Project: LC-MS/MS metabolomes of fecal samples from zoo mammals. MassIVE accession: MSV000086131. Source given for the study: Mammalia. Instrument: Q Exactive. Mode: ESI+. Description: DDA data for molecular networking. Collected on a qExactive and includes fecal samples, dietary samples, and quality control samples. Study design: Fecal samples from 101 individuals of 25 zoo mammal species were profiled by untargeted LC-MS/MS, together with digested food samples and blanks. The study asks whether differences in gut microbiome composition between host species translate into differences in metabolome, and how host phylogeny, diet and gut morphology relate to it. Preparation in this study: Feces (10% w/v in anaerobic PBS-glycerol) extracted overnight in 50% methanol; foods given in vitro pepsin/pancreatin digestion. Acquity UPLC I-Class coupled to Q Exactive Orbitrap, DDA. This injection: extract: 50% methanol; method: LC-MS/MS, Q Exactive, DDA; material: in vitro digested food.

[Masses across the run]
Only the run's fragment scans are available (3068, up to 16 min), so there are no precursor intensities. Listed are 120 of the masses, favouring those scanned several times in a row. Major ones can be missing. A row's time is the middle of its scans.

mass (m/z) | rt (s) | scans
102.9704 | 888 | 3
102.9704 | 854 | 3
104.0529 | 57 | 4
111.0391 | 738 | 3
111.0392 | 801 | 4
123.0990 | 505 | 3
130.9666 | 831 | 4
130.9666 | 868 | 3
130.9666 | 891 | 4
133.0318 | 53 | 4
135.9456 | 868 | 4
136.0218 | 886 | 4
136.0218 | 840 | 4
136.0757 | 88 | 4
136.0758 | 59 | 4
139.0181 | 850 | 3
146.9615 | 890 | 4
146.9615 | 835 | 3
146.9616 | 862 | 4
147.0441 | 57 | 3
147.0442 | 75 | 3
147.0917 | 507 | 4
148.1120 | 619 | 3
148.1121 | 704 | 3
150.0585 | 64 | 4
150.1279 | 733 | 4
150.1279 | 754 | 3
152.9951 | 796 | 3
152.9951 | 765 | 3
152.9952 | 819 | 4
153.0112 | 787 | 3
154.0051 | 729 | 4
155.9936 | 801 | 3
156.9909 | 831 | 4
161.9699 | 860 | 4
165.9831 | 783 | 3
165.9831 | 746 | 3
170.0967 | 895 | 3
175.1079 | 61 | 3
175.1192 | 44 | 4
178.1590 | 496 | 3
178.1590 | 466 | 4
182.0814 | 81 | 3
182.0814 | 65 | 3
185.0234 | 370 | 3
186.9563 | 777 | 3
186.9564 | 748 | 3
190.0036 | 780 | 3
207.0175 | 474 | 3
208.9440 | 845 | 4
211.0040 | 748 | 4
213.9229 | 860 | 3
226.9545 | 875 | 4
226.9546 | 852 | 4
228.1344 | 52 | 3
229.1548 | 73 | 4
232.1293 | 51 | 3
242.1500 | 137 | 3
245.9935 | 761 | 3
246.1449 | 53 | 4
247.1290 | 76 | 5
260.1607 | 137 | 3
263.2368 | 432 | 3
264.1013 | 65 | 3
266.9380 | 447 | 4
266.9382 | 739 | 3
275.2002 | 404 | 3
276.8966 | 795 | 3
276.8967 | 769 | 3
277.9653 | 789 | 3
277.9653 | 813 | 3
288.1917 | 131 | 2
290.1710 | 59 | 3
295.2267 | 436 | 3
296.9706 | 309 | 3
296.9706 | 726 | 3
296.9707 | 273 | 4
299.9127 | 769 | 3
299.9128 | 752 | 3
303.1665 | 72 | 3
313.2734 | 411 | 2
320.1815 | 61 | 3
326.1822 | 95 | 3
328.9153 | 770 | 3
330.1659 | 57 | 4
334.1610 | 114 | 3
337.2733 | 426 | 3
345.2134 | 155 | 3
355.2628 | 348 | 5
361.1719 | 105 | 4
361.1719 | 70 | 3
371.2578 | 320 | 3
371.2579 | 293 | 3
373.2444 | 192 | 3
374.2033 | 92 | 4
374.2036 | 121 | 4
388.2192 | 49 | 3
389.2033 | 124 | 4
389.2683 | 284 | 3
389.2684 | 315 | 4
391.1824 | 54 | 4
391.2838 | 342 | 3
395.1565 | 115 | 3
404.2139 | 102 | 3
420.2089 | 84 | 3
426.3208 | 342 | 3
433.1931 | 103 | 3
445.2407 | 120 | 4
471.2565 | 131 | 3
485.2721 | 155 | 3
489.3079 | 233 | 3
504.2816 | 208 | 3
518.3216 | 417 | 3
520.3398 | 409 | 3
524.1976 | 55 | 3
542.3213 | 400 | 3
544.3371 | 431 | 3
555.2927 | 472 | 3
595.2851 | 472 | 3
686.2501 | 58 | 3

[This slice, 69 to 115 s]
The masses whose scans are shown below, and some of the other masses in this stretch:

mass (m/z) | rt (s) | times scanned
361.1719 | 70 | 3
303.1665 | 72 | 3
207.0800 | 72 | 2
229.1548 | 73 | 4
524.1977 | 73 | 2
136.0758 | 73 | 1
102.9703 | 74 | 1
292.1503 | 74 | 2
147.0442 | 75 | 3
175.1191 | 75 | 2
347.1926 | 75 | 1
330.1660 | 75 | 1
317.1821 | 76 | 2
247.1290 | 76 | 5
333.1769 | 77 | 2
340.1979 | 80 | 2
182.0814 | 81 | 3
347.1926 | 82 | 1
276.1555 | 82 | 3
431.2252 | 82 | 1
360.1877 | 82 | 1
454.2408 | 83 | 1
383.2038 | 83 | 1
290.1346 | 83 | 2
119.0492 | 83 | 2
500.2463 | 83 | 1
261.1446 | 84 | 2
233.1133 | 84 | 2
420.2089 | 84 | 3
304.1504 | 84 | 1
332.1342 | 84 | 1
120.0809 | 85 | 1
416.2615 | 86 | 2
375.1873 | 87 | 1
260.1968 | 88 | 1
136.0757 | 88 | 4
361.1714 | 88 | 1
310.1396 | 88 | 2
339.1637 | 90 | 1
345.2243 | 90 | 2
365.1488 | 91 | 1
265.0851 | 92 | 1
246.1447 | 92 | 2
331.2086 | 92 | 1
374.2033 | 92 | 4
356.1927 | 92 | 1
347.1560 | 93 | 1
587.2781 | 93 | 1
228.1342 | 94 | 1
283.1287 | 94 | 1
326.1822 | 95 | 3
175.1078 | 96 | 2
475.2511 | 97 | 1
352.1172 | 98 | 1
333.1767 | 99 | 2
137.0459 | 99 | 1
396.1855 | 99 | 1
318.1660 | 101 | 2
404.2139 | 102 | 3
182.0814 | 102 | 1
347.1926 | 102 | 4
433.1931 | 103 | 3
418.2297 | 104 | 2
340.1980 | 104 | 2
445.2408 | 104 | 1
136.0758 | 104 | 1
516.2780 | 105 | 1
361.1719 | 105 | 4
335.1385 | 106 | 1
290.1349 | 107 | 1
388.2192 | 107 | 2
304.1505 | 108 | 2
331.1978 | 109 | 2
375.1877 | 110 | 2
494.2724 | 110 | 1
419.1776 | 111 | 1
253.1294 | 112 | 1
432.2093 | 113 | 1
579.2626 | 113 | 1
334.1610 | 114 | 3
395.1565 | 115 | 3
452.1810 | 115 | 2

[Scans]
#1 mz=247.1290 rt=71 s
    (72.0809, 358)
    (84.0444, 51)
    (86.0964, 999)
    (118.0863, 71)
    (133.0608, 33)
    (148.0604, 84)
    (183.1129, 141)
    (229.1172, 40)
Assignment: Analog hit: Leu-Glu | CC(C)CC(N)C(=O)NC(CCC(=O)O)C(=O)O | [M+H]+ | delta -14.0157 | -CH2. Ion C10H19N2O5+, neutral C10H18N2O5. Suggests one CH2 fewer (demethylated form or lower homolog). Treat the relationship as a lead only.
Assigned peaks: 72.0809: C4H10N+ | 84.0444: C4H6NO+ | 86.0964: C5H12N+ | 118.0863: C5H12NO2+ | 133.0608: C4H9N2O3+ | 148.0604: C5H10NO4+

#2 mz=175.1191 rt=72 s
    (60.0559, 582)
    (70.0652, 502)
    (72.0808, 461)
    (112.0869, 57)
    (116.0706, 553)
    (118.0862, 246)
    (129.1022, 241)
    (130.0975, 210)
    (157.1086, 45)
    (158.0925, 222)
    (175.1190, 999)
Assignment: Neutral formula C6H14N4O2 ([M+H]+); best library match Arginine, SMILES N=C(N)NCCCC(N)C(=O)O. Isomers are not excluded. (Carboxylic acids and derivatives).
Assigned peaks: 70.0652: C4H8N+ | 72.0808: C4H10N+ | 112.0869: C5H10N3+ | 116.0706: C5H10NO2+ | 130.0975: C5H12N3O+ | 157.1086: C6H13N4O+ | 158.0925: C6H12N3O2+ | 175.1190: C6H15N4O2+ precursor

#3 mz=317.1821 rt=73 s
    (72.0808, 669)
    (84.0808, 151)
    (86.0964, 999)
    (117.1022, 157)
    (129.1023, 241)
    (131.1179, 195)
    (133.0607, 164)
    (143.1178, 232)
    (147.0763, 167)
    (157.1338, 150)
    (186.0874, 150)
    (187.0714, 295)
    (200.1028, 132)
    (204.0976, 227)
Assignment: C13H25N4O5+; most likely C13H24N4O5 as [M+H]+. No structure assigned.
Assigned peaks: 72.0808: C4H10N+ | 84.0808: C5H10N+ | 86.0964: C5H12N+ | 117.1022: C5H13N2O+ | 129.1023: C6H13N2O+ | 131.1179: C6H15N2O+ | 133.0607: C4H9N2O3+ | 143.1178: C7H15N2O+ | 147.0763: C5H11N2O3+ | 157.1338: C8H17N2O+ | 186.0874: C7H12N3O3+ | 187.0714: C7H11N2O4+ | 200.1028: C8H14N3O3+ | 204.0976: C7H14N3O4+

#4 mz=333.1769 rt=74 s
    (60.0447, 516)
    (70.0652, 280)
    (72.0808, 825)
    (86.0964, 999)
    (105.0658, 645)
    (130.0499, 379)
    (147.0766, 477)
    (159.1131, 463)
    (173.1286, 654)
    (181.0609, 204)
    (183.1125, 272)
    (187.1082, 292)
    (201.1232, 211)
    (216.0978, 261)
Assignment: C13H25N4O6+; most likely C13H24N4O6 as [M+H]+. No structure assigned.
Assigned peaks: 60.0447: C2H6NO+ | 70.0652: C4H8N+ | 72.0808: C4H10N+ | 86.0964: C5H12N+ | 105.0658: C3H9N2O2+ | 130.0499: C5H8NO3+ | 147.0766: C5H11N2O3+ | 159.1131: C7H15N2O2+ | 173.1286: C8H17N2O2+ | 181.0609: C8H9N2O3+ | 183.1125: C9H15N2O2+ | 187.1082: C8H15N2O3+ | 201.1232: C9H17N2O3+ | 216.0978: C8H14N3O4+

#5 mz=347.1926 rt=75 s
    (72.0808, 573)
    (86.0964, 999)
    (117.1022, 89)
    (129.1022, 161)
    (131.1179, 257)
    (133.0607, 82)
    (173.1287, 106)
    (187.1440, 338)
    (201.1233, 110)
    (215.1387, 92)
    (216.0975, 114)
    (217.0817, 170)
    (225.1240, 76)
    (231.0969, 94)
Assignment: C14H27N4O6+; most likely C14H26N4O6 as [M+H]+. No structure assigned.
Assigned peaks: 72.0808: C4H10N+ | 86.0964: C5H12N+ | 117.1022: C5H13N2O+ | 129.1022: C6H13N2O+ | 131.1179: C6H15N2O+ | 133.0607: C4H9N2O3+ | 173.1287: C8H17N2O2+ | 187.1440: C9H19N2O2+ | 201.1233: C9H17N2O3+ | 215.1387: C10H19N2O3+ | 216.0975: C8H14N3O4+ | 217.0817: C8H13N2O5+ | 225.1240: C11H17N2O3+ | 231.0969: C9H15N2O5+
Structure candidates for C14H26N4O6 [M+H]+, most likely first: Leu-Gln-Ser, CC(C)CC(N)C(=O)NC(CCC(N)=O)C(=O)NC(CO)C(=O)O: 0.10 | Ile-Gln-Ser, CCC(C)C(N)C(=O)NC(CCC(N)=O)C(=O)NC(CO)C(=O)O: 0.04 | something else: 0.86

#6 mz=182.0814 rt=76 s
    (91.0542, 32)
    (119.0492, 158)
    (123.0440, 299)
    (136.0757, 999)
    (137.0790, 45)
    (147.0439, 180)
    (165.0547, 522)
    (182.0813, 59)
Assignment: [M+H]+, C9H11NO3, NC(Cc1ccc(O)cc1)C(=O)O, Tyrosine [level 2]. Compound class: Organic acids and derivatives / Carboxylic acids and derivatives.
Assigned peaks: 91.0542: C7H7+ | 119.0492: C8H7O+ | 123.0440: C7H7O2+ | 136.0757: C8H10NO+ | 147.0439: C9H7O2+ | 165.0547: C9H9O3+ | 182.0813: C9H12NO3+ precursor

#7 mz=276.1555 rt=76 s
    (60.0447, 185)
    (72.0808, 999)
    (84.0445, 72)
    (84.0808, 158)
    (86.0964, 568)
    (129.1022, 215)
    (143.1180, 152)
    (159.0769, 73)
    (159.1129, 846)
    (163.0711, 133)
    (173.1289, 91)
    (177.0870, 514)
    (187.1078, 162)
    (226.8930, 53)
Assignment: C11H22N3O5+; most likely C11H21N3O5 as [M+H]+. No structure assigned.
Assigned peaks: 60.0447: C2H6NO+ | 72.0808: C4H10N+ | 84.0445: C4H6NO+ | 84.0808: C5H10N+ | 86.0964: C5H12N+ | 129.1022: C6H13N2O+ | 143.1180: C7H15N2O+ | 159.0769: C6H11N2O3+ | 159.1129: C7H15N2O2+ | 163.0711: C5H11N2O4+ | 173.1289: C8H17N2O2+ | 177.0870: C6H13N2O4+ | 187.1078: C8H15N2O3+

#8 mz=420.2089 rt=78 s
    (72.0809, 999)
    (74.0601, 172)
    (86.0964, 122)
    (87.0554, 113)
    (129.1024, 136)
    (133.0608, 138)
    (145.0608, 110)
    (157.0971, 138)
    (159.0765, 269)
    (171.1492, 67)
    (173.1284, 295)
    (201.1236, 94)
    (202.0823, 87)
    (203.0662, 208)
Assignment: C16H30N5O8+; most likely C16H29N5O8 as [M+H]+. No structure assigned.
Assigned peaks: 72.0809: C4H10N+ | 74.0601: C3H8NO+ | 86.0964: C5H12N+ | 87.0554: C3H7N2O+ | 129.1024: C6H13N2O+ | 133.0608: C4H9N2O3+ | 145.0608: C5H9N2O3+ | 157.0971: C7H13N2O2+ | 159.0765: C6H11N2O3+ | 171.1492: C9H19N2O+ | 173.1284: C8H17N2O2+ | 201.1236: C9H17N2O3+ | 202.0823: C7H12N3O4+ | 203.0662: C7H11N2O5+

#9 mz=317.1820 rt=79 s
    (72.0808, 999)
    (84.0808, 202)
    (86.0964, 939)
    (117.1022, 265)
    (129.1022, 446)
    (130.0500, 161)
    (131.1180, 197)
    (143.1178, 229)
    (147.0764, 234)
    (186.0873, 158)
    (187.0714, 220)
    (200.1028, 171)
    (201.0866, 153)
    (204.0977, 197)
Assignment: C13H25N4O5+; most likely C13H24N4O5 as [M+H]+. No structure assigned.
Assigned peaks: 72.0808: C4H10N+ | 84.0808: C5H10N+ | 86.0964: C5H12N+ | 117.1022: C5H13N2O+ | 129.1022: C6H13N2O+ | 130.0500: C5H8NO3+ | 131.1180: C6H15N2O+ | 143.1178: C7H15N2O+ | 147.0764: C5H11N2O3+ | 186.0873: C7H12N3O3+ | 187.0714: C7H11N2O4+ | 200.1028: C8H14N3O3+ | 201.0866: C8H13N2O4+ | 204.0977: C7H14N3O4+

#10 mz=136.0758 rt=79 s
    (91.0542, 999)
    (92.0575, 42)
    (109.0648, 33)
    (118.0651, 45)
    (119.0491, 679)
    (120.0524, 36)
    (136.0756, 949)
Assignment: Ion formula C8H10NO+; adduct and structure open. May be an in-source fragment.
Assigned peaks: 91.0542: C7H7+ | 118.0651: C8H8N+ | 119.0491: C8H7O+ | 136.0756: C8H10NO+ precursor

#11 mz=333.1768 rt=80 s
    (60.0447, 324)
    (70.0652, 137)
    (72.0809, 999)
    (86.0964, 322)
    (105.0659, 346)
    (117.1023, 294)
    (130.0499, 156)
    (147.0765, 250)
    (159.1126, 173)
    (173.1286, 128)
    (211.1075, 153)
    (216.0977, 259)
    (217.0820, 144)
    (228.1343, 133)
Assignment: C13H25N4O6+; most likely C13H24N4O6 as [M+H]+. No structure assigned.
Assigned peaks: 60.0447: C2H6NO+ | 70.0652: C4H8N+ | 72.0809: C4H10N+ | 86.0964: C5H12N+ | 105.0659: C3H9N2O2+ | 117.1023: C5H13N2O+ | 130.0499: C5H8NO3+ | 147.0765: C5H11N2O3+ | 159.1126: C7H15N2O2+ | 173.1286: C8H17N2O2+ | 211.1075: C10H15N2O3+ | 216.0977: C8H14N3O4+ | 217.0820: C8H13N2O5+ | 228.1343: C10H18N3O3+

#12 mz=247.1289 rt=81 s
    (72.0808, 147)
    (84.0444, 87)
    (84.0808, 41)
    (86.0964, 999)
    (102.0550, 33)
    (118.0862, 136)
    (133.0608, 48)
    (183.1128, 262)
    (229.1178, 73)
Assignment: C10H19N2O5+; most likely C10H18N2O5 as [M+H]+. No structure assigned. Likely class: Carboxylic acids and derivatives.
Assigned peaks: 72.0808: C4H10N+ | 84.0444: C4H6NO+ | 84.0808: C5H10N+ | 86.0964: C5H12N+ | 118.0862: C5H12NO2+ | 133.0608: C4H9N2O3+ | 183.1128: C9H15N2O2+ | 229.1178: C10H17N2O4+
Structure candidates for C10H18N2O5 [M+H]+, most likely first: Ile-Asp, CCC(C)C(N)C(=O)NC(CC(=O)O)C(=O)O: 0.14 | Leu-Asp, CC(C)CC(N)C(=O)NC(CC(=O)O)C(=O)O: 0.12 | Asp-Ile, CCC(C)C(NC(=O)C(N)CC(=O)O)C(=O)O: 0.03 | something else: 0.71

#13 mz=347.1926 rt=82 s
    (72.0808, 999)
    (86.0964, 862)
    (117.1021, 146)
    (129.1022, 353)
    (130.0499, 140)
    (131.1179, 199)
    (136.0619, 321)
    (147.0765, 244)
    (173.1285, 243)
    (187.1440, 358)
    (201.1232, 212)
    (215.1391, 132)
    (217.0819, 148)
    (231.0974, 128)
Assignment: C14H27N4O6+; most likely C14H26N4O6 as [M+H]+. No structure assigned.
Assigned peaks: 72.0808: C4H10N+ | 86.0964: C5H12N+ | 117.1021: C5H13N2O+ | 129.1022: C6H13N2O+ | 130.0499: C5H8NO3+ | 131.1179: C6H15N2O+ | 147.0765: C5H11N2O3+ | 173.1285: C8H17N2O2+ | 187.1440: C9H19N2O2+ | 201.1232: C9H17N2O3+ | 215.1391: C10H19N2O3+ | 217.0819: C8H13N2O5+ | 231.0974: C9H15N2O5+

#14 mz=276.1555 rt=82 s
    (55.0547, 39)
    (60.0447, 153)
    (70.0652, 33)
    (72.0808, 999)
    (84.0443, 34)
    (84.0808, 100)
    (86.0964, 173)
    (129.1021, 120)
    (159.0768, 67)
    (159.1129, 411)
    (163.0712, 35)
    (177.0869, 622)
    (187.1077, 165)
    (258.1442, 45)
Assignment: C11H22N3O5+; most likely C11H21N3O5 as [M+H]+. No structure assigned.
Assigned peaks: 60.0447: C2H6NO+ | 72.0808: C4H10N+ | 84.0808: C5H10N+ | 86.0964: C5H12N+ | 129.1021: C6H13N2O+ | 159.0768: C6H11N2O3+ | 159.1129: C7H15N2O2+ | 177.0869: C6H13N2O4+ | 187.1077: C8H15N2O3+ | 258.1442: C11H20N3O4+

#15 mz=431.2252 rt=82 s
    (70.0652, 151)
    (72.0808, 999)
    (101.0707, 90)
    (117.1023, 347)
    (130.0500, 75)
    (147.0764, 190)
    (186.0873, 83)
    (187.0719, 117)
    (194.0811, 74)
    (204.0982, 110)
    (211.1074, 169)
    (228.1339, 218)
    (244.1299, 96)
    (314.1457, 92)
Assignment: C17H31N6O7+; most likely C17H30N6O7 as [M+H]+. No structure assigned. Likely class: Polypeptides. A better scan would help confirm this.
Assigned peaks: 70.0652: C4H8N+ | 72.0808: C4H10N+ | 101.0707: C4H9N2O+ | 117.1023: C5H13N2O+ | 130.0500: C5H8NO3+ | 147.0764: C5H11N2O3+ | 186.0873: C7H12N3O3+ | 194.0811: C10H12NO3+ | 204.0982: C7H14N3O4+ | 211.1074: C10H15N2O3+ | 228.1339: C10H18N3O3+ | 244.1299: C10H18N3O4+ | 314.1457: C12H20N5O5+
Structure candidates for C17H30N6O7 [M+H]+, most likely first: CCC(C)C(N)C(=O)NC(C)C(=O)NC(CC(N)=O)C(=O)NC(CC(N)=O)C(=O)O (in silico): 0.18 | something else: 0.82

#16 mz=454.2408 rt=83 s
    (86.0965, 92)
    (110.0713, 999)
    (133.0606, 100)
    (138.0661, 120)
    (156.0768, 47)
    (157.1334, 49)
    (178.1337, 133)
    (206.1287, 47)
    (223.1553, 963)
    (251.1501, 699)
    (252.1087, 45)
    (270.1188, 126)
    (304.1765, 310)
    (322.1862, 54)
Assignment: C19H32N7O6+; most likely C19H31N7O6 as [M+H]+. No structure assigned. Likely class: Polypeptides.
Assigned peaks: 86.0965: C5H12N+ | 110.0713: C5H8N3+ | 133.0606: C4H9N2O3+ | 138.0661: C6H8N3O+ | 156.0768: C6H10N3O2+ | 157.1334: C8H17N2O+ | 178.1337: C10H16N3+ | 206.1287: C11H16N3O+ | 223.1553: C11H19N4O+ | 251.1501: C12H19N4O2+ | 252.1087: C10H14N5O3+ | 270.1188: C10H16N5O4+ | 304.1765: C15H22N5O2+ | 322.1862: C15H24N5O3+

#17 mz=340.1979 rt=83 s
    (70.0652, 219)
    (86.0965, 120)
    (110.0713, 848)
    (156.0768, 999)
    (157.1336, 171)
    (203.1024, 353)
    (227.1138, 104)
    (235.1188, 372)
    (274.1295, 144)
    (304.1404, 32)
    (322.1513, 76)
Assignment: C15H26N5O4+; most likely C15H25N5O4 as [M+H]+. No structure assigned. Likely class: Polypeptides.
Assigned peaks: 70.0652: C4H8N+ | 86.0965: C5H12N+ | 110.0713: C5H8N3+ | 156.0768: C6H10N3O2+ | 157.1336: C8H17N2O+ | 203.1024: C8H15N2O4+ | 227.1138: C9H15N4O3+ | 235.1188: C11H15N4O2+ | 274.1295: C13H16N5O2+

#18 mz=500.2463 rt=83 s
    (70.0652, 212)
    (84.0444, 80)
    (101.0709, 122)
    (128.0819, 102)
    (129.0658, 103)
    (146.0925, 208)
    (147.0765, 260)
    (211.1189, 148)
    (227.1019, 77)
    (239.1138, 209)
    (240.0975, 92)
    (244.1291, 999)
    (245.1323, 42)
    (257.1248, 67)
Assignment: Ion formula C20H34N7O8+; adduct and structure open. Likely class: Polypeptides.
Assigned peaks: 70.0652: C4H8N+ | 84.0444: C4H6NO+ | 101.0709: C4H9N2O+ | 128.0819: C5H10N3O+ | 129.0658: C5H9N2O2+ | 146.0925: C5H12N3O2+ | 147.0765: C5H11N2O3+ | 211.1189: C9H15N4O2+ | 227.1019: C10H15N2O4+ | 239.1138: C10H15N4O3+ | 240.0975: C10H14N3O4+ | 244.1291: C10H18N3O4+ | 257.1248: C10H17N4O4+

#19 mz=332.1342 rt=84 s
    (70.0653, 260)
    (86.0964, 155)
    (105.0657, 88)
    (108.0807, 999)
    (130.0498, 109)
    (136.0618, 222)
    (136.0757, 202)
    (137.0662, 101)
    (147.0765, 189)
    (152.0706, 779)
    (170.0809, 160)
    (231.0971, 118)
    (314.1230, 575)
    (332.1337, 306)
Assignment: Ion formula C14H22NO8+; adduct and structure open.
Assigned peaks: 70.0653: C4H8N+ | 86.0964: C5H12N+ | 108.0807: C7H10N+ | 130.0498: C5H8NO3+ | 136.0757: C8H10NO+ | 152.0706: C8H10NO2+ | 170.0809: C8H12NO3+ | 314.1230: C14H20NO7+ | 332.1337: C14H22NO8+ precursor

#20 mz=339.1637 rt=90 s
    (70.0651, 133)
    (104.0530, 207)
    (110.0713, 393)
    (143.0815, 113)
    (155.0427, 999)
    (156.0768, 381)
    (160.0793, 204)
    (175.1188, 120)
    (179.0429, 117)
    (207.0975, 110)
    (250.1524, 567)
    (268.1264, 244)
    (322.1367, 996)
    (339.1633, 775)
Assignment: C13H24N4NaO5+; most likely C13H24N4O5 as [M+Na]+. No structure assigned.
Assigned peaks: 70.0651: C4H8N+ | 110.0713: C5H8N3+ | 143.0815: C6H11N2O2+ | 155.0427: C4H8N2NaO3+ | 156.0768: C6H10N3O2+ | 175.1188: C6H15N4O2+ | 179.0429: C6H8N2NaO3+ | 207.0975: C7H15N2O5+ | 250.1524: C11H21N3NaO2+ | 268.1264: C10H19N3NaO4+ | 322.1367: C13H21N3NaO5+ | 339.1633: C13H24N4NaO5+ precursor

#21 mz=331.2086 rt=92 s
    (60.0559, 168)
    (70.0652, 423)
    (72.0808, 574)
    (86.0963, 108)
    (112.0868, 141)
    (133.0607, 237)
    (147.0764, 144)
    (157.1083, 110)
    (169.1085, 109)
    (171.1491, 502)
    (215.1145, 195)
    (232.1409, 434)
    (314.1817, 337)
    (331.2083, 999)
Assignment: C13H27N6O4+; most likely C13H26N6O4 as [M+H]+. No structure assigned.
Assigned peaks: 70.0652: C4H8N+ | 72.0808: C4H10N+ | 86.0963: C5H12N+ | 112.0868: C5H10N3+ | 133.0607: C4H9N2O3+ | 147.0764: C5H11N2O3+ | 157.1083: C6H13N4O+ | 169.1085: C7H13N4O+ | 171.1491: C9H19N2O+ | 215.1145: C8H15N4O3+ | 232.1409: C8H18N5O3+ | 314.1817: C13H24N5O4+ | 331.2083: C13H27N6O4+ precursor
Structure candidates for C13H26N6O4 [M+H]+, most likely first: Arg-Gly-Val, CC(C)C(NC(=O)CNC(=O)C(N)CCCN=C(N)N)C(=O)O: 0.45 | something else: 0.55

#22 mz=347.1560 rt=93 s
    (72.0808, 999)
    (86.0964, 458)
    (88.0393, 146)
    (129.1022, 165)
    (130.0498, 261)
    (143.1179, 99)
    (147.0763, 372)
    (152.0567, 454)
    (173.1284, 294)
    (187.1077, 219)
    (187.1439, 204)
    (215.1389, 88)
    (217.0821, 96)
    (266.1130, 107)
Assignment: C13H23N4O7+; most likely C13H22N4O7 as [M+H]+. No structure assigned.
Assigned peaks: 72.0808: C4H10N+ | 86.0964: C5H12N+ | 88.0393: C3H6NO2+ | 129.1022: C6H13N2O+ | 130.0498: C5H8NO3+ | 143.1179: C7H15N2O+ | 147.0763: C5H11N2O3+ | 173.1284: C8H17N2O2+ | 187.1077: C8H15N2O3+ | 187.1439: C9H19N2O2+ | 215.1389: C10H19N2O3+ | 217.0821: C8H13N2O5+ | 266.1130: C12H16N3O4+

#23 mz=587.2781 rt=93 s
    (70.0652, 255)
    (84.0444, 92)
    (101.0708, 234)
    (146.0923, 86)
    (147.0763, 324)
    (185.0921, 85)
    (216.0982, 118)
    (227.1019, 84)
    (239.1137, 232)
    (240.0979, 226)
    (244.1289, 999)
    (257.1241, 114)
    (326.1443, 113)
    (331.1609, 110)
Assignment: Tentative composition C23H39N8O10+.
Assigned peaks: 70.0652: C4H8N+ | 84.0444: C4H6NO+ | 101.0708: C4H9N2O+ | 146.0923: C5H12N3O2+ | 147.0763: C5H11N2O3+ | 185.0921: C8H13N2O3+ | 216.0982: C8H14N3O4+ | 227.1019: C10H15N2O4+ | 239.1137: C10H15N4O3+ | 240.0979: C10H14N3O4+ | 244.1289: C10H18N3O4+ | 257.1241: C10H17N4O4+ | 326.1443: C12H24NO9+
Structure candidates for C23H38N8O10 [M+H]+, most likely first: NC(=O)CCC(N)C(=O)NC(CO)C(=O)NC(CCC(N)=O)C(=O)N1CCCC1C(=O)NC(CCC(N)=O)C(=O)O (in silico): 0.11 | CC(NC(=O)CNC(=O)C(CC(N)=O)NC(=O)C(NC(=O)C(N)CCC(N)=O)C(C)O)C(=O)N1CCCC1C(=O)O: 0.03 | something else: 0.86

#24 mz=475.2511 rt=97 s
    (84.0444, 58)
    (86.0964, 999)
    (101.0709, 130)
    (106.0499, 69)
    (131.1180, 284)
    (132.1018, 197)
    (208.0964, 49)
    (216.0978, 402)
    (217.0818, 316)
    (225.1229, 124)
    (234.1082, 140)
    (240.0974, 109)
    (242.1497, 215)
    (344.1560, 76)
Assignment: C19H35N6O8+; most likely C19H34N6O8 as [M+H]+. No structure assigned. Likely class: Polypeptides.
Assigned peaks: 84.0444: C4H6NO+ | 86.0964: C5H12N+ | 101.0709: C4H9N2O+ | 106.0499: C3H8NO3+ | 131.1180: C6H15N2O+ | 132.1018: C6H14NO2+ | 208.0964: C11H14NO3+ | 216.0978: C8H14N3O4+ | 217.0818: C8H13N2O5+ | 225.1229: C11H17N2O3+ | 234.1082: C8H16N3O5+ | 240.0974: C10H14N3O4+ | 242.1497: C11H20N3O3+ | 344.1560: C13H22N5O6+
Structure candidates for C19H34N6O8 [M+H]+, most likely first: CC(C)CC(N)C(=O)NC(CCC(N)=O)C(=O)NC(CCC(N)=O)C(=O)NC(CO)C(=O)O (in silico): 0.08 | CCC(C)C(N)C(=O)NC(CCC(N)=O)C(=O)NC(CCC(N)=O)C(=O)NC(CO)C(=O)O (in silico): 0.04 | something else: 0.88

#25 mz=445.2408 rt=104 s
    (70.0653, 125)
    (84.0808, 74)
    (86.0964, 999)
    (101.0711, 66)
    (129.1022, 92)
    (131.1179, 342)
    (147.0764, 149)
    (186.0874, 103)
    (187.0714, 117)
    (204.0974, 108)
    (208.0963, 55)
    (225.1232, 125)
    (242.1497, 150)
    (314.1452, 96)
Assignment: C18H33N6O7+; most likely C18H32N6O7 as [M+H]+. No structure assigned. Likely class: Polypeptides.
Assigned peaks: 70.0653: C4H8N+ | 84.0808: C5H10N+ | 86.0964: C5H12N+ | 101.0711: C4H9N2O+ | 129.1022: C6H13N2O+ | 131.1179: C6H15N2O+ | 147.0764: C5H11N2O3+ | 186.0874: C7H12N3O3+ | 187.0714: C7H11N2O4+ | 204.0974: C7H14N3O4+ | 208.0963: C11H14NO3+ | 225.1232: C11H17N2O3+ | 242.1497: C11H20N3O3+ | 314.1452: C12H20N5O5+

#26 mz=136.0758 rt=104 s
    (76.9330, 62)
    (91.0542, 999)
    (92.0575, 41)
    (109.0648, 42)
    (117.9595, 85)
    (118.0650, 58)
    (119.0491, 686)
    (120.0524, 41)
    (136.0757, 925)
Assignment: Ion formula C8H10NO+; adduct and structure open. May be an in-source fragment.
Assigned peaks: 91.0542: C7H7+ | 109.0648: C7H9O+ | 118.0650: C8H8N+ | 119.0491: C8H7O+ | 136.0757: C8H10NO+ precursor

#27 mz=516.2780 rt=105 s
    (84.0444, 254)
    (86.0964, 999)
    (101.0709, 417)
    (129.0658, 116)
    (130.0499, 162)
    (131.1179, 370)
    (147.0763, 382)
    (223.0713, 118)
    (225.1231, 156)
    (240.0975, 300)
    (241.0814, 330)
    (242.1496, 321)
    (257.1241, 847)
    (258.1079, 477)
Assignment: C21H38N7O8+; most likely C21H37N7O8 as [M+H]+. No structure assigned. Likely class: Polypeptides.
Assigned peaks: 84.0444: C4H6NO+ | 86.0964: C5H12N+ | 101.0709: C4H9N2O+ | 129.0658: C5H9N2O2+ | 130.0499: C5H8NO3+ | 131.1179: C6H15N2O+ | 147.0763: C5H11N2O3+ | 223.0713: C10H11N2O4+ | 225.1231: C11H17N2O3+ | 240.0975: C10H14N3O4+ | 241.0814: C10H13N2O5+ | 242.1496: C11H20N3O3+ | 257.1241: C10H17N4O4+ | 258.1079: C10H16N3O5+

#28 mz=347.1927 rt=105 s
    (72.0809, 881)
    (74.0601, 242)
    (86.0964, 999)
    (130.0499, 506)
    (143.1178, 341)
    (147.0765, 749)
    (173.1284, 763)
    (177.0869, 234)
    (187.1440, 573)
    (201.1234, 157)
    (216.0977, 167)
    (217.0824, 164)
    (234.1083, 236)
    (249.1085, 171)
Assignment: C14H27N4O6+; most likely C14H26N4O6 as [M+H]+. No structure assigned. Likely class: Polypeptides.
Assigned peaks: 72.0809: C4H10N+ | 74.0601: C3H8NO+ | 86.0964: C5H12N+ | 130.0499: C5H8NO3+ | 143.1178: C7H15N2O+ | 147.0765: C5H11N2O3+ | 173.1284: C8H17N2O2+ | 177.0869: C6H13N2O4+ | 187.1440: C9H19N2O2+ | 201.1234: C9H17N2O3+ | 216.0977: C8H14N3O4+ | 217.0824: C8H13N2O5+ | 234.1083: C8H16N3O5+ | 249.1085: C9H17N2O6+

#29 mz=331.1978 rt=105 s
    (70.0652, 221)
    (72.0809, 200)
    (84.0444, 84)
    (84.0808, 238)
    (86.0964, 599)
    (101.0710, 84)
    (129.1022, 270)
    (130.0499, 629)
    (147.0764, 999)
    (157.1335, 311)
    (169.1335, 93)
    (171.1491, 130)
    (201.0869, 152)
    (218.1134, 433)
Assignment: C14H27N4O5+; most likely C14H26N4O5 as [M+H]+. No structure assigned. Likely class: Polypeptides.
Assigned peaks: 70.0652: C4H8N+ | 72.0809: C4H10N+ | 84.0444: C4H6NO+ | 84.0808: C5H10N+ | 86.0964: C5H12N+ | 101.0710: C4H9N2O+ | 129.1022: C6H13N2O+ | 130.0499: C5H8NO3+ | 147.0764: C5H11N2O3+ | 157.1335: C8H17N2O+ | 169.1335: C9H17N2O+ | 171.1491: C9H19N2O+ | 201.0869: C8H13N2O4+ | 218.1134: C8H16N3O4+
Structure candidates for C14H26N4O5 [M+H]+, most likely first: Ala-Leu-Gln, CC(C)CC(NC(=O)C(C)N)C(=O)NC(CCC(N)=O)C(=O)O: 0.25 | Ala-Ile-Gln, CCC(C)C(NC(=O)C(C)N)C(=O)NC(CCC(N)=O)C(=O)O: 0.11 | something else: 0.64

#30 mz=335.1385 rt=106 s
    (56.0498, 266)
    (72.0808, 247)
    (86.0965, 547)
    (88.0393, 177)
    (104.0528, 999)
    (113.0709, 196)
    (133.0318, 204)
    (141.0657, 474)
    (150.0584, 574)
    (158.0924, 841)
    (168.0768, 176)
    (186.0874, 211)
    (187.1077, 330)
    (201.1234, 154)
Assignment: C12H23N4O5S+; most likely C12H22N4O5S as [M+H]+. No structure assigned.
Assigned peaks: 56.0498: C3H6N+ | 72.0808: C4H10N+ | 86.0965: C5H12N+ | 88.0393: C3H6NO2+ | 104.0528: C4H10NS+ | 113.0709: C5H9N2O+ | 133.0318: C5H9O2S+ | 141.0657: C6H9N2O2+ | 150.0584: C5H12NO2S+ | 158.0924: C6H12N3O2+ | 168.0768: C7H10N3O2+ | 186.0874: C7H12N3O3+ | 187.1077: C8H15N2O3+ | 201.1234: C9H17N2O3+
Structure candidates for C12H22N4O5S [M+H]+, most likely first: Asn-Ala-Met, CSCCC(NC(=O)C(C)NC(=O)C(N)CC(N)=O)C(=O)O: 0.45 | something else: 0.55

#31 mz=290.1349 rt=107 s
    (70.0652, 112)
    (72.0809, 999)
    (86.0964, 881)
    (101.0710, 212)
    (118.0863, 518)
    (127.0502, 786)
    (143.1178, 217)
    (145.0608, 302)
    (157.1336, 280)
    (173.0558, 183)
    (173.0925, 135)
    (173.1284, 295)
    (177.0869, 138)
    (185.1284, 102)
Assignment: C11H20N3O6+; most likely C11H19N3O6 as [M+H]+. No structure assigned.
Assigned peaks: 70.0652: C4H8N+ | 72.0809: C4H10N+ | 86.0964: C5H12N+ | 101.0710: C4H9N2O+ | 118.0863: C5H12NO2+ | 127.0502: C5H7N2O2+ | 143.1178: C7H15N2O+ | 145.0608: C5H9N2O3+ | 157.1336: C8H17N2O+ | 173.0558: C6H9N2O4+ | 173.0925: C7H13N2O3+ | 173.1284: C8H17N2O2+ | 177.0869: C6H13N2O4+ | 185.1284: C9H17N2O2+
Structure candidates for C11H19N3O6 [M+H]+, most likely first: Gly-Asp-Val, CC(C)C(NC(=O)C(CC(=O)O)NC(=O)CN)C(=O)O: 0.47 | something else: 0.53

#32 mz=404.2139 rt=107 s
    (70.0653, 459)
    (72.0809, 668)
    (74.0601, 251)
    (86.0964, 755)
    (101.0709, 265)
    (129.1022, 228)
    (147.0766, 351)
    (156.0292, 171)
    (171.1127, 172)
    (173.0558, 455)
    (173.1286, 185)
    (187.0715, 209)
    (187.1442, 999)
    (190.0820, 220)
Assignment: C16H30N5O7+; most likely C16H29N5O7 as [M+H]+. No structure assigned. Likely class: Polypeptides.
Assigned peaks: 70.0653: C4H8N+ | 72.0809: C4H10N+ | 74.0601: C3H8NO+ | 86.0964: C5H12N+ | 101.0709: C4H9N2O+ | 129.1022: C6H13N2O+ | 147.0766: C5H11N2O3+ | 156.0292: C6H6NO4+ | 171.1127: C8H15N2O2+ | 173.0558: C6H9N2O4+ | 173.1286: C8H17N2O2+ | 187.0715: C7H11N2O4+ | 187.1442: C9H19N2O2+ | 190.0820: C6H12N3O4+

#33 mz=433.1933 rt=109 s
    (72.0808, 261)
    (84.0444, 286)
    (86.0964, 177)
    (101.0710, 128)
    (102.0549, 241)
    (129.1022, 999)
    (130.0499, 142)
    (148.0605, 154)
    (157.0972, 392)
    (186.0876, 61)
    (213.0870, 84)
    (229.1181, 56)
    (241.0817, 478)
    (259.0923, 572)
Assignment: C17H29N4O9+; most likely C17H28N4O9 as [M+H]+. No structure assigned.
Assigned peaks: 72.0808: C4H10N+ | 84.0444: C4H6NO+ | 86.0964: C5H12N+ | 101.0710: C4H9N2O+ | 102.0549: C4H8NO2+ | 129.1022: C6H13N2O+ | 130.0499: C5H8NO3+ | 148.0605: C5H10NO4+ | 157.0972: C7H13N2O2+ | 186.0876: C7H12N3O3+ | 213.0870: C9H13N2O4+ | 229.1181: C10H17N2O4+ | 241.0817: C10H13N2O5+ | 259.0923: C10H15N2O6+
Structure candidates for C17H28N4O9 [M+H]+, most likely first: CC(C)C(NC(=O)CN)C(=O)NC(CCC(=O)O)C(=O)NC(CCC(=O)O)C(=O)O (in silico): 0.12 | CCCC(NC(=O)CN)C(=O)NC(CCC(=O)O)C(=O)NC(CCC(=O)O)C(=O)O (in silico): 0.03 | something else: 0.85

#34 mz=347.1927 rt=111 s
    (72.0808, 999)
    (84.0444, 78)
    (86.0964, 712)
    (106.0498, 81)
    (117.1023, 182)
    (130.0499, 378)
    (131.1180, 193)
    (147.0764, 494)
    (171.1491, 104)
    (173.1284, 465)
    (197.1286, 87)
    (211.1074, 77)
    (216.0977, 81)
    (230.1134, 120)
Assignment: C14H27N4O6+; most likely C14H26N4O6 as [M+H]+. No structure assigned.
Assigned peaks: 72.0808: C4H10N+ | 84.0444: C4H6NO+ | 86.0964: C5H12N+ | 106.0498: C3H8NO3+ | 117.1023: C5H13N2O+ | 130.0499: C5H8NO3+ | 131.1180: C6H15N2O+ | 147.0764: C5H11N2O3+ | 171.1491: C9H19N2O+ | 173.1284: C8H17N2O2+ | 197.1286: C10H17N2O2+ | 211.1074: C10H15N2O3+ | 216.0977: C8H14N3O4+ | 230.1134: C9H16N3O4+
Structure candidates for C14H26N4O6 [M+H]+, most likely first: Leu-Gln-Ser, CC(C)CC(N)C(=O)NC(CCC(N)=O)C(=O)NC(CO)C(=O)O: 0.10 | Ile-Gln-Ser, CCC(C)C(N)C(=O)NC(CCC(N)=O)C(=O)NC(CO)C(=O)O: 0.04 | something else: 0.86

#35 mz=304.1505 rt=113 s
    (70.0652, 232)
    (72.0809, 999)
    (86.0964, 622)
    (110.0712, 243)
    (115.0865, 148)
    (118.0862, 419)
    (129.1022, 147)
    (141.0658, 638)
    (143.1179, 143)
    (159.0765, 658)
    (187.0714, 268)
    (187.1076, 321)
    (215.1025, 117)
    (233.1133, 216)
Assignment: C12H22N3O6+; most likely C12H21N3O6 as [M+H]+. No structure assigned.
Assigned peaks: 70.0652: C4H8N+ | 72.0809: C4H10N+ | 86.0964: C5H12N+ | 110.0712: C5H8N3+ | 115.0865: C5H11N2O+ | 118.0862: C5H12NO2+ | 129.1022: C6H13N2O+ | 141.0658: C6H9N2O2+ | 143.1179: C7H15N2O+ | 159.0765: C6H11N2O3+ | 187.0714: C7H11N2O4+ | 187.1076: C8H15N2O3+ | 215.1025: C9H15N2O4+ | 233.1133: C9H17N2O5+
Structure candidates for C12H21N3O6 [M+H]+, most likely first: Val-Ala-Asp, CC(NC(=O)C(N)C(C)C)C(=O)NC(CC(=O)O)C(=O)O: 0.10 | Gly-Ile-Asp, CCC(C)C(NC(=O)CN)C(=O)NC(CC(=O)O)C(=O)O: 0.04 | something else: 0.86

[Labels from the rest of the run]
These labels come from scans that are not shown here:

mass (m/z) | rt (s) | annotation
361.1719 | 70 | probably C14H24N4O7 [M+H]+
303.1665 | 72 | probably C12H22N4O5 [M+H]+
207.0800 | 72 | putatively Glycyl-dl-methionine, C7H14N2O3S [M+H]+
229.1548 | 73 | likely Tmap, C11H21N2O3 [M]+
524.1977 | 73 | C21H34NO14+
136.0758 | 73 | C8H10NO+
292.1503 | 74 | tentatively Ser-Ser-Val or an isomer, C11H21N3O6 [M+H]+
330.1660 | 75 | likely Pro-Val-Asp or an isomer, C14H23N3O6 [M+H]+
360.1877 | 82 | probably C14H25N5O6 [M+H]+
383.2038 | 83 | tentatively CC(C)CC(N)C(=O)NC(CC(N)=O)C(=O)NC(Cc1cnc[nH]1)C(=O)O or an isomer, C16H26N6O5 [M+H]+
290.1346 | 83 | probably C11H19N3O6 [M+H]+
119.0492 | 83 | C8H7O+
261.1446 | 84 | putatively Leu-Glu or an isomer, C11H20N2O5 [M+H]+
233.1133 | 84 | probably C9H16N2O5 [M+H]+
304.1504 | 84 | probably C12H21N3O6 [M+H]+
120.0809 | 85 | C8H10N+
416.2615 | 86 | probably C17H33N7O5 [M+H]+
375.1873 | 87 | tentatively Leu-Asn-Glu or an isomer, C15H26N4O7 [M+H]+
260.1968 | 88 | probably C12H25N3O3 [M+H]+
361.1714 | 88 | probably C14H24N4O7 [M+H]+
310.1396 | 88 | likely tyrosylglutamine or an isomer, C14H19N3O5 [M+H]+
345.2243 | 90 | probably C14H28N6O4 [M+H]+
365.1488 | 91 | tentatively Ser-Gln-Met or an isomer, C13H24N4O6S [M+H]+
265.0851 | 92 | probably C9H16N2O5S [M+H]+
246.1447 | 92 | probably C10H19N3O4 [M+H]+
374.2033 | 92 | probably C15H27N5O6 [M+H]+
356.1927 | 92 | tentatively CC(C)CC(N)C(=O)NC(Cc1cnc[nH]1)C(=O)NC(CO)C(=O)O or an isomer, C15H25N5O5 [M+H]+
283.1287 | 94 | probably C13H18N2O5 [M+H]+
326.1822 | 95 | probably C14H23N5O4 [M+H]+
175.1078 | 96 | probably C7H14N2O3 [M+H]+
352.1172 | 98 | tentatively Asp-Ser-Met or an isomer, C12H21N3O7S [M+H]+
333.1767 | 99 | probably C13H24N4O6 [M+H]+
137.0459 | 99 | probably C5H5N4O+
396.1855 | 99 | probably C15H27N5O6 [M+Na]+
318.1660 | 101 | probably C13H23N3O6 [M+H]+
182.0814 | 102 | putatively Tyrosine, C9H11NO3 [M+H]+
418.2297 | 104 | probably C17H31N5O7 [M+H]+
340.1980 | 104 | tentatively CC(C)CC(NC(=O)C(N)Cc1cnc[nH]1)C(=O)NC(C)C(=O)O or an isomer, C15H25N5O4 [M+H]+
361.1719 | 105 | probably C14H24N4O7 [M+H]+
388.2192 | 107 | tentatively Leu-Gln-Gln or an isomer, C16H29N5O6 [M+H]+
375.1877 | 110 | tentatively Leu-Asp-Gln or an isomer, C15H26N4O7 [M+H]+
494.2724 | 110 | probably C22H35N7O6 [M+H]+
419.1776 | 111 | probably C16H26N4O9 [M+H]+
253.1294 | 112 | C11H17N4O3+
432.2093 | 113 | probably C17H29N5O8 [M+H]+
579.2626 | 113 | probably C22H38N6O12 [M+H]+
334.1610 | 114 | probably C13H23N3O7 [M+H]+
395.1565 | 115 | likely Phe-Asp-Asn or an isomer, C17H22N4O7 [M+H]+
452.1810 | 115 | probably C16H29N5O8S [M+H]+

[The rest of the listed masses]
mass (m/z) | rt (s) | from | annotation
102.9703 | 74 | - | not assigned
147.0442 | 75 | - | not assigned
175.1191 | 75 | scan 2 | putatively Arginine, C6H14N4O2 [M+H]+
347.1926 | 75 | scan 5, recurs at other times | probably C14H26N4O6 [M+H]+ (perhaps background, or a peak's tail)
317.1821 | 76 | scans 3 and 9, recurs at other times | probably C13H24N4O5 [M+H]+ (perhaps background, or a peak's tail)
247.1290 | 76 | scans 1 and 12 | probably C10H18N2O5 [M+H]+
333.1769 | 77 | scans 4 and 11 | probably C13H24N4O6 [M+H]+
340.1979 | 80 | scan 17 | probably C15H25N5O4 [M+H]+
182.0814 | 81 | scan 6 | putatively Tyrosine, C9H11NO3 [M+H]+
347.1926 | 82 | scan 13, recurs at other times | probably C14H26N4O6 [M+H]+ (perhaps background, or a peak's tail)
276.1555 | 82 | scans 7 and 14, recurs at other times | probably C11H21N3O5 [M+H]+ (perhaps background, or a peak's tail)
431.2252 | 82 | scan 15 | probably C17H30N6O7 [M+H]+
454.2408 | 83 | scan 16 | probably C19H31N7O6 [M+H]+
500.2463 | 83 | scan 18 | C20H34N7O8+
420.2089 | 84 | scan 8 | probably C16H29N5O8 [M+H]+
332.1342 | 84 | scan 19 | C14H22NO8+
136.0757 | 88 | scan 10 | C8H10NO+
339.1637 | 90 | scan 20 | probably C13H24N4O5 [M+Na]+
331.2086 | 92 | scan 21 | probably C13H26N6O4 [M+H]+
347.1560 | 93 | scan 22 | probably C13H22N4O7 [M+H]+
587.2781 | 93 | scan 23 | tentatively C23H39N8O10+
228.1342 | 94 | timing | probably [M+H-H2O]+ of the molecule that gives 246.1447 (C10H19N3O4)
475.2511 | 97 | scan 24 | probably C19H34N6O8 [M+H]+
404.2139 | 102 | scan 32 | probably C16H29N5O7 [M+H]+
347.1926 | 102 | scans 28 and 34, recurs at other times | probably C14H26N4O6 [M+H]+ (perhaps background, or a peak's tail)
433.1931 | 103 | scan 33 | probably C17H28N4O9 [M+H]+
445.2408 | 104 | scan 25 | probably C18H32N6O7 [M+H]+
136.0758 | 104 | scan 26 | C8H10NO+
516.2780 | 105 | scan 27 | probably C21H37N7O8 [M+H]+
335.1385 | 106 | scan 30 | probably C12H22N4O5S [M+H]+
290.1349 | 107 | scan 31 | probably C11H19N3O6 [M+H]+
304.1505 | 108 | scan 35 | probably C12H21N3O6 [M+H]+
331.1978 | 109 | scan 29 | probably C14H26N4O5 [M+H]+

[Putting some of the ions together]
- At 92 s, 2 masses probably come from one molecule, C10H19N3O4: 246.1447 [M+H]+ and 228.1342 [M+H-H2O]+.